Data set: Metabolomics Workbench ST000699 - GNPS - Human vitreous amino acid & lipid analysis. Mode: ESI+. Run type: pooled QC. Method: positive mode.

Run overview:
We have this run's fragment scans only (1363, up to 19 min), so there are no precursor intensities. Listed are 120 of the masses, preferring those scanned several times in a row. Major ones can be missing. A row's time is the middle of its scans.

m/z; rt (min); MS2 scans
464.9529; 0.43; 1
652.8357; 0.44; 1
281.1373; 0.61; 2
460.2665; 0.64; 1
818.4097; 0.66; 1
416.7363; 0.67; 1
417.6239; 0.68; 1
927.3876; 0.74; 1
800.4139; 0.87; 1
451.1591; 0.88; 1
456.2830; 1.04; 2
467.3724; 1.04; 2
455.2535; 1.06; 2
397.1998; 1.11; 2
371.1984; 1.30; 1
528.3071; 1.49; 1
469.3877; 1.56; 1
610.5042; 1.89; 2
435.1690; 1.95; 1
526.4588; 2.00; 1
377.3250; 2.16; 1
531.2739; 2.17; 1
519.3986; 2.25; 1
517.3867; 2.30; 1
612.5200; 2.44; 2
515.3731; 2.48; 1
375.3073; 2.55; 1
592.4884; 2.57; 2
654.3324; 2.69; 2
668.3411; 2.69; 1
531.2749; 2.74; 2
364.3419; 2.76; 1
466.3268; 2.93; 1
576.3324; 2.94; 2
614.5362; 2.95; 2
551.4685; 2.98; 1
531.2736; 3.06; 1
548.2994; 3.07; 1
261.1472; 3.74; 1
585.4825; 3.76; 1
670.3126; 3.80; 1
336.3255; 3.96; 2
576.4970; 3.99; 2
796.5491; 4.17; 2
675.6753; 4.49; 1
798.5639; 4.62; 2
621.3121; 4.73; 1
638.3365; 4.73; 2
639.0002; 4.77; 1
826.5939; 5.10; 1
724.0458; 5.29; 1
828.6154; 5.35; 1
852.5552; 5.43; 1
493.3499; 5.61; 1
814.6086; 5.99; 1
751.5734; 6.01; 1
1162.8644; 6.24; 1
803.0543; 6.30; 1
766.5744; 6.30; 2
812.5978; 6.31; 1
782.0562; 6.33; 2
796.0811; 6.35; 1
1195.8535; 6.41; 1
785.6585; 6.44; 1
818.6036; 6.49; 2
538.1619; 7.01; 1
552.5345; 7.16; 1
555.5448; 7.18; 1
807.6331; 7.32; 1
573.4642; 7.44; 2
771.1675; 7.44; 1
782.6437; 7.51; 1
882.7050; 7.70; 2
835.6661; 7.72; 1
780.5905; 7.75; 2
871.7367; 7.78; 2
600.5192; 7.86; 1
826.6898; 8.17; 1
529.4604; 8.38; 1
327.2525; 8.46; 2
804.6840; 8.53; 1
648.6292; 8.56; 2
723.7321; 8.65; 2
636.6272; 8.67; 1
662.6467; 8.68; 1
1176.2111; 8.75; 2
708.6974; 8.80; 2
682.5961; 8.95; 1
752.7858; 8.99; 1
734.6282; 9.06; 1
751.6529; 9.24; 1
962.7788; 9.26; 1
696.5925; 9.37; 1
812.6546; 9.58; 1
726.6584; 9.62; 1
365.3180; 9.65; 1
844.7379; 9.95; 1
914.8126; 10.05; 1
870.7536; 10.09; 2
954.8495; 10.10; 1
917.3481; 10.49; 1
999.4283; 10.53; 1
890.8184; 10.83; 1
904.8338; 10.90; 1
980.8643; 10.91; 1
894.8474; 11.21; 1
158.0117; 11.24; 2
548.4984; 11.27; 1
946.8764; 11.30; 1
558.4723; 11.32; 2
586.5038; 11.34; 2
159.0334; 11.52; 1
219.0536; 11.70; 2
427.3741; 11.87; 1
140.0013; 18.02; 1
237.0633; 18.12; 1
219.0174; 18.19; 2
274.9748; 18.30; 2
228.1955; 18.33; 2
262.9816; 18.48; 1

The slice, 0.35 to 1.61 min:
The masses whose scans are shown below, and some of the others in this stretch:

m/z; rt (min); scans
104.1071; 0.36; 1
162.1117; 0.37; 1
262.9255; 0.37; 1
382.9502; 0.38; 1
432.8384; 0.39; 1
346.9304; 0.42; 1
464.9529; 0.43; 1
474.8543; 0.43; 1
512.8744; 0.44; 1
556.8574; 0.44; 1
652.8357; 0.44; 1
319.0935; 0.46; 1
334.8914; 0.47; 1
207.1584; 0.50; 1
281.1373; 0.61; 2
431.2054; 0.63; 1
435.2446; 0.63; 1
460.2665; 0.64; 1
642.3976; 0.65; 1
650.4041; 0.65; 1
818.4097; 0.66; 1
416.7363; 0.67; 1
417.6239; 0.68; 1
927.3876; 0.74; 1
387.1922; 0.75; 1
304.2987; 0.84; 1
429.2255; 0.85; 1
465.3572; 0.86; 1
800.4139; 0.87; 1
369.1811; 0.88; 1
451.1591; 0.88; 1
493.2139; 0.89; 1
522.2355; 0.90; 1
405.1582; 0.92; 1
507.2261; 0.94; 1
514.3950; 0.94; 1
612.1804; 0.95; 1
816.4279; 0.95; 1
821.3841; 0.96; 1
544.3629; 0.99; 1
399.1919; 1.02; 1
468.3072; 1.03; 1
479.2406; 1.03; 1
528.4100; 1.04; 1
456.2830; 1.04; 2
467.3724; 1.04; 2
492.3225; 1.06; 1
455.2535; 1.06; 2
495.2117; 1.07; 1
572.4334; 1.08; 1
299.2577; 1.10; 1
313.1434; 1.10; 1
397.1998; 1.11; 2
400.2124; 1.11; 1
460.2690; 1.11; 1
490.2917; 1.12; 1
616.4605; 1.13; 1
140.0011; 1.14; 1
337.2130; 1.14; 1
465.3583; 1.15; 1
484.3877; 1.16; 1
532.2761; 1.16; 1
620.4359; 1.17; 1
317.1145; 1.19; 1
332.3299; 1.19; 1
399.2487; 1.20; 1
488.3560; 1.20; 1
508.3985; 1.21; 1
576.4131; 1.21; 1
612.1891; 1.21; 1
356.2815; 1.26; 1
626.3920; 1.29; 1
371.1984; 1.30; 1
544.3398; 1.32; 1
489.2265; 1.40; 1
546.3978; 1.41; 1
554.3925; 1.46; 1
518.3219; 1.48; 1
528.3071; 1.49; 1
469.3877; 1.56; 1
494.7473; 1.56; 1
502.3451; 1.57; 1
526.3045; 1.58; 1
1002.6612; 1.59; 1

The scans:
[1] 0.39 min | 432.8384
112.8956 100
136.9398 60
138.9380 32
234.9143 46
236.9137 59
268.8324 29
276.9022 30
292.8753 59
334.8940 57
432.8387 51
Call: Likely inorganic or metal-containing ion. Estimated probability 0.80.

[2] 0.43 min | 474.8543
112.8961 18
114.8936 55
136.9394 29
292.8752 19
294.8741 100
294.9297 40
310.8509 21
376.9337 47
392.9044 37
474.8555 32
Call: Likely inorganic or metal-containing ion. Estimated probability 0.80.

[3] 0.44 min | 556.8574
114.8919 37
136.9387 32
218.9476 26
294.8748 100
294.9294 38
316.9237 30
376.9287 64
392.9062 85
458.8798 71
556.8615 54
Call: Likely inorganic or metal-containing ion. Estimated probability 0.80.

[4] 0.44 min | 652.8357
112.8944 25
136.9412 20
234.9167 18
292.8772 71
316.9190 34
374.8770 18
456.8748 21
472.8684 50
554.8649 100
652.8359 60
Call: Likely inorganic or metal-containing ion. Estimated probability 0.80.

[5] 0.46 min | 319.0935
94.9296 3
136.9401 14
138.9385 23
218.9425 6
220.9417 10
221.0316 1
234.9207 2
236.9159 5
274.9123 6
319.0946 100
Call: Best ion formula, uncertain: C15H20KO5+. Another ion of the same compound would help confirm this.

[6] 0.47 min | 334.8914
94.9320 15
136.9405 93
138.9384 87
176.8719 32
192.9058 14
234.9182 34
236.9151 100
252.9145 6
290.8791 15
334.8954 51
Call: Likely inorganic or metal-containing ion. Estimated probability 0.80.

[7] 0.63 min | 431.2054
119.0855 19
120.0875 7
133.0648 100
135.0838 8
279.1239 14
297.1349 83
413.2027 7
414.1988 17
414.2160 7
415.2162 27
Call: Best ion formula, uncertain: C24H31O7+. This spectrum alone may not be enough to confirm it. Estimated probability 0.55.
Peak assignments: 297.1349 C15H21O6+ loss of C9H10O; 279.1239 C15H19O5+ loss of C9H12O2; 133.0648 C9H9O+; 119.0855 C9H11+

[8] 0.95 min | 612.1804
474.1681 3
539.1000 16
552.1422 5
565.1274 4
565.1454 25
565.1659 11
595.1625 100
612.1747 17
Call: No annotation.

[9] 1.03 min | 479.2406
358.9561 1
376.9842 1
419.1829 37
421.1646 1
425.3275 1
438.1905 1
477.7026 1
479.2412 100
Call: Ranked ion formulas (unconfirmed): C29H35O6+ 0.13.

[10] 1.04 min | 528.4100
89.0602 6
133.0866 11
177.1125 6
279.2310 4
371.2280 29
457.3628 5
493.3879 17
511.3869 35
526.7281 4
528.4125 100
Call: [M+NH4]+ of C26H54O9; a weak lead is CCCCCCCCCCOCCOCCOCCOCCOCCOCCOCCOCCO or something close to it. This scan alone may not settle the call. Estimated probability 0.53.
Peak assignments: 528.4125 precursor; 511.3869 C26H55O9+ loss of NH3; 371.2280 C16H35O9+ loss of C10H23N; 279.2310 C18H31O2+; 177.1125 C8H17O4+; 133.0866 C6H13O3+; 89.0602 C4H9O2+

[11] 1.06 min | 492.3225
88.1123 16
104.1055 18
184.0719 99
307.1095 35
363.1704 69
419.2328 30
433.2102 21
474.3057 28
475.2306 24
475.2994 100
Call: Ranked ion formulas (unconfirmed): C30H42N3O3+ 0.56. Under C30H42N3O3+: peaks explained: 475.2994 C30H39N2O3+, 419.2328 C26H31N2O3+, 363.1704 C22H23N2O3+, 307.1095 C18H15N2O3+, 184.0719 C7H10N3O3+, 88.1123 C5H14N+.

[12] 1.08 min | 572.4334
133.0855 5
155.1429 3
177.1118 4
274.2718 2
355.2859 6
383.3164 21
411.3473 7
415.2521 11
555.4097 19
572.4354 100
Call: C28H62NO10+; most likely C28H58O10 as [M+NH4]+. No structure assigned. Estimated probability 0.88. Likely class: Organooxygen compounds.
Structure candidates for C28H58O10 [M+NH4]+, most likely first: 41% CCCCCCCCCCOCCOCCOCCOCCOCCOCCOCCOCCOCCO; 5% CC(C)CCCCCCCOCCOCCOCCOCCOCCOCCOCCOCCOCCO; 4% CCCCCCC(CCC)OCCOCCOCCOCCOCCOCCOCCOCCOCCO; 3% CCCCCCCCC(C)OCCOCCOCCOCCOCCOCCOCCOCCOCCO (in silico); 47% something else
Peak assignments: 572.4354 precursor; 555.4097 C28H59O10+ loss of NH3; 415.2521 C18H39O10+ loss of C10H23N; 411.3473 C25H47O4+; 177.1118 C8H17O4+; 155.1429 C10H19O+; 133.0855 C6H13O3+

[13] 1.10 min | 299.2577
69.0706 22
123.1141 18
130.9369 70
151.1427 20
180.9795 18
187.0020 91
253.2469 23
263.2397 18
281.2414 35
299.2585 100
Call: Ion formula C18H35O3+; adduct and structure open. Much of the strong signal is not assigned to this ion.

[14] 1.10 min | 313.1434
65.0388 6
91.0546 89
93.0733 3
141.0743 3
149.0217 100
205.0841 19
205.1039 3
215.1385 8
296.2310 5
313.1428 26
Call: Ion formula C19H21O4+; adduct and structure open. This scan alone may not settle the call.

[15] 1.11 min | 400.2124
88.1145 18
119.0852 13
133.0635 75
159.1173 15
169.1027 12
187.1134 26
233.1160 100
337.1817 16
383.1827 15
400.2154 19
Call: Best ion formula, uncertain: C23H30NO5+. This scan alone may not settle the call.

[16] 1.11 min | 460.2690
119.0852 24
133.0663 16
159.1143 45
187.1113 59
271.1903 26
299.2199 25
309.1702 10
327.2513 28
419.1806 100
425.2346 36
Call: Best ion formula, uncertain: C26H38NO6+.

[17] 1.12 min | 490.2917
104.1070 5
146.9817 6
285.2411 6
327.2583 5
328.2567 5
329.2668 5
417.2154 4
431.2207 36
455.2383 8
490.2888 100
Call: Best ion formula, uncertain: C22H46NNaO7P+. Another ion of the same compound would help confirm this.

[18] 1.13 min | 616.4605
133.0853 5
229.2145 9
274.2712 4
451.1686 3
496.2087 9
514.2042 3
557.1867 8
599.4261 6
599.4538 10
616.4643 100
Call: Best ion formula, uncertain: C30H66NO11+. This scan alone may not settle the call.

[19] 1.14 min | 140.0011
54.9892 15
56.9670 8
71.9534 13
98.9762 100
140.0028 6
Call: Likely inorganic or metal-containing ion. Estimated probability 0.80.

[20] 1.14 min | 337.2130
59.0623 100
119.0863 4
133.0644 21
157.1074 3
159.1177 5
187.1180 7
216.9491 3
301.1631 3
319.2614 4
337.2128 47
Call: Ion formula C18H34KO3+; adduct and structure open. Another ion of the same compound would help confirm this.

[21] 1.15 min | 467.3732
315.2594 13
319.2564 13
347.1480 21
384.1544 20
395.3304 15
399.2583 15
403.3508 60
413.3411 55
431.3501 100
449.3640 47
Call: Best ion formula, uncertain: C28H51O5+. Estimated probability 0.75.
Peak assignments: 449.3640 C28H49O4+ loss of H2O; 431.3501 C28H47O3+ loss of 2 H2O; 413.3411 C28H45O2+ loss of 3 H2O; 395.3304 C28H43O+

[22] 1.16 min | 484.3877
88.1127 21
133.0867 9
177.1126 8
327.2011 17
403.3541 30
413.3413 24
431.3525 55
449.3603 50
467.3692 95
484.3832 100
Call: Best ion formula, uncertain: C24H54NO8+. This scan alone may not settle the call. Much of the strong signal is not assigned to this ion.

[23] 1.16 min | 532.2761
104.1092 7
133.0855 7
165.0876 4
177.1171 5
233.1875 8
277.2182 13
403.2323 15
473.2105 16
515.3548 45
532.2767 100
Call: Losses from the precursor: C5H7NO3 to 403.2323.

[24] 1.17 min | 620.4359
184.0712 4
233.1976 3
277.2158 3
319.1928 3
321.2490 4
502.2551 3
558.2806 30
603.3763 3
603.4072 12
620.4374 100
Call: Best ion formula, uncertain: C32H62NO10+.

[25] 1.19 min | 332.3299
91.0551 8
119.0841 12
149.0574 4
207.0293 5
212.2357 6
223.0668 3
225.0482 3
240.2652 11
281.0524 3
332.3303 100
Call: Best ion formula, uncertain: C23H42N+. This scan alone may not settle the call.

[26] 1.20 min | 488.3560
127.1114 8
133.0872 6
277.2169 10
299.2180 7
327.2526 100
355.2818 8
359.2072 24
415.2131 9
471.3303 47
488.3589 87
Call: Losses from the precursor: NH3 to 471.3303.

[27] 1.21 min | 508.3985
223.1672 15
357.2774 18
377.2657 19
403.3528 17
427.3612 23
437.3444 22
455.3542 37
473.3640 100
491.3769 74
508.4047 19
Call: Best ion formula, uncertain: C30H54NO5+. Another ion of the same compound would help confirm this. Estimated probability 0.70.
Peak assignments: 508.4047 precursor; 491.3769 C30H51O5+ loss of NH3; 473.3640 C30H49O4+ loss of H2O + NH3; 455.3542 C30H47O3+ loss of 2 H2O + NH3; 437.3444 C30H45O2+

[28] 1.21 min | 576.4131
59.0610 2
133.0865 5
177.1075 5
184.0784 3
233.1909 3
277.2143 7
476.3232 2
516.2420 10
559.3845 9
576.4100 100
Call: Best ion formula, uncertain: C30H58NO9+. This spectrum alone may not be enough to confirm it.

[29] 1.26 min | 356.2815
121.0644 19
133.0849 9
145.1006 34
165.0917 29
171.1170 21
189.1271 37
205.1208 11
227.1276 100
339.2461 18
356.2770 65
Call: Ranked ion formulas (unconfirmed): C20H38NO4+ 0.44.

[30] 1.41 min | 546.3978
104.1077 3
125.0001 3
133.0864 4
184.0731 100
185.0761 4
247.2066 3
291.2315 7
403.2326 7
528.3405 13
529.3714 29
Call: Losses from the precursor: NH3 to 529.3714.

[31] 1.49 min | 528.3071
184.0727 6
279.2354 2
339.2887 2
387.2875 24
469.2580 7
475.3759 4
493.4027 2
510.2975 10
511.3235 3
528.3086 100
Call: Best ion formula, uncertain: C27H47NO7P+. Estimated probability 0.76. Likely class: Glycerophospholipids.
Peak assignments: 528.3086 precursor; 510.2975 C27H45NO6P+ loss of H2O; 469.2580 C24H40NO6P+•; 387.2875 C25H39O3+ loss of C2H8NO4P; 339.2887 C21H39O3+ loss of C6H8NO4P; 184.0727 C5H15NO4P+

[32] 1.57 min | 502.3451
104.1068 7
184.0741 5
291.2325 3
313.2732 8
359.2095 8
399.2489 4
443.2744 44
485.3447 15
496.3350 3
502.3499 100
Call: Losses from the precursor: C3H9N to 443.2744. Fragments with one fitting formula: 104.1068 C5H14NO+.

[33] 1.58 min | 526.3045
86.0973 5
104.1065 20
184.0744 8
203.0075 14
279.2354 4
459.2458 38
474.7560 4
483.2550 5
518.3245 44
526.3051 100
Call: Fragments with one fitting formula: 104.1065 C5H14NO+, 86.0973 C5H12N+.

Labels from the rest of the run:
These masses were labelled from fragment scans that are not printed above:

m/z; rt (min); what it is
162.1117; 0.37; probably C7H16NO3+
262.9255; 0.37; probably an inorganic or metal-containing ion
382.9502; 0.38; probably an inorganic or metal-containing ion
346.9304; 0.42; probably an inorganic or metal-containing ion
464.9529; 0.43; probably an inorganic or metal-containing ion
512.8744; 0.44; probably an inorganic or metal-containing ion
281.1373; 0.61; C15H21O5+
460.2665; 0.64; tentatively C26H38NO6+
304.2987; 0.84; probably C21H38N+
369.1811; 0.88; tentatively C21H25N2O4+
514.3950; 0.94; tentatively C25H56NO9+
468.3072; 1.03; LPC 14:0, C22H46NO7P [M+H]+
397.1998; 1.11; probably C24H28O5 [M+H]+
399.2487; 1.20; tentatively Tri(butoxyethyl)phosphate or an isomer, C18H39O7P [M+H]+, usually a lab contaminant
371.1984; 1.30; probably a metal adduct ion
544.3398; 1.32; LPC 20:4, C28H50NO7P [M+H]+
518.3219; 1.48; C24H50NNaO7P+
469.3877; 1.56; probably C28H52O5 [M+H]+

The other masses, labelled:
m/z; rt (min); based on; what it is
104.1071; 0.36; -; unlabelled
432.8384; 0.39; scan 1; probably an inorganic or metal-containing ion
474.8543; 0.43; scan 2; probably an inorganic or metal-containing ion
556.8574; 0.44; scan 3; probably an inorganic or metal-containing ion
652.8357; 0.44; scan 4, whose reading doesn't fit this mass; unlabelled
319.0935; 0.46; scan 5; tentatively C15H20KO5+
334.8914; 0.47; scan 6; probably an inorganic or metal-containing ion
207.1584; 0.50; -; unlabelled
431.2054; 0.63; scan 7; tentatively C24H31O7+
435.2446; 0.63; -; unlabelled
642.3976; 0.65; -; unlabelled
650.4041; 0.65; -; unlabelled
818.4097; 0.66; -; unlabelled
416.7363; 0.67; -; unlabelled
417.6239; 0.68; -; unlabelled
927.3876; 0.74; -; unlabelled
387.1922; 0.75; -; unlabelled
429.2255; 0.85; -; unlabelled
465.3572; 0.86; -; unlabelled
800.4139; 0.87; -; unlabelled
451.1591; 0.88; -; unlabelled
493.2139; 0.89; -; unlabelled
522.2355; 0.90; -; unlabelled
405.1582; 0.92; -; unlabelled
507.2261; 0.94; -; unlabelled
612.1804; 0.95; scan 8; unlabelled
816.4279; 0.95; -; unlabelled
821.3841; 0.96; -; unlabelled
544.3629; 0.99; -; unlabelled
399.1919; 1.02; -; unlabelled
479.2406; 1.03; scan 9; unlabelled
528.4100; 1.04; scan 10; tentatively CCCCCCCCCCOCCOCCOCCOCCOCCOCCOCCOCCO or an isomer, C26H54O9 [M+NH4]+, usually a lab contaminant
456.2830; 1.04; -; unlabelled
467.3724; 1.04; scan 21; tentatively C28H51O5+
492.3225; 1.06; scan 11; unlabelled
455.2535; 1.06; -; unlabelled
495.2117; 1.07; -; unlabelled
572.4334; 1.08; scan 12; probably C28H58O10 [M+NH4]+
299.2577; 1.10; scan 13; probably C18H35O3+ (the spectrum may be mixed)
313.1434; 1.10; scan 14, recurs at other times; probably C19H21O4+ (perhaps background, or a peak's tail)
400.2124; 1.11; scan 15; tentatively C23H30NO5+
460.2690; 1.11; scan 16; tentatively C26H38NO6+
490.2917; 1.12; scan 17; tentatively C22H46NNaO7P+
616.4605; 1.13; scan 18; tentatively C30H66NO11+
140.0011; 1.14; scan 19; probably an inorganic or metal-containing ion
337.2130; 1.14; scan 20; probably C18H34KO3+
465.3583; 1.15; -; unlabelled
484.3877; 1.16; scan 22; tentatively C24H54NO8+ (the spectrum may be mixed)
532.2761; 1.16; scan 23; unlabelled
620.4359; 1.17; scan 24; tentatively C32H62NO10+
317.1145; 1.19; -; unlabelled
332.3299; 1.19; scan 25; tentatively C23H42N+
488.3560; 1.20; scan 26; unlabelled
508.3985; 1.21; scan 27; tentatively C30H54NO5+
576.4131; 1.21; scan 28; tentatively C30H58NO9+
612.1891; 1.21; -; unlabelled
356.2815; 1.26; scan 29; unlabelled
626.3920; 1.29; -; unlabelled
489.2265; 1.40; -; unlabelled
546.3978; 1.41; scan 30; unlabelled
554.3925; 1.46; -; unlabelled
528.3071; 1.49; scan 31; tentatively C27H47NO7P+
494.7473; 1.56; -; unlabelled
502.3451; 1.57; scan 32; unlabelled
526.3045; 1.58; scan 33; unlabelled
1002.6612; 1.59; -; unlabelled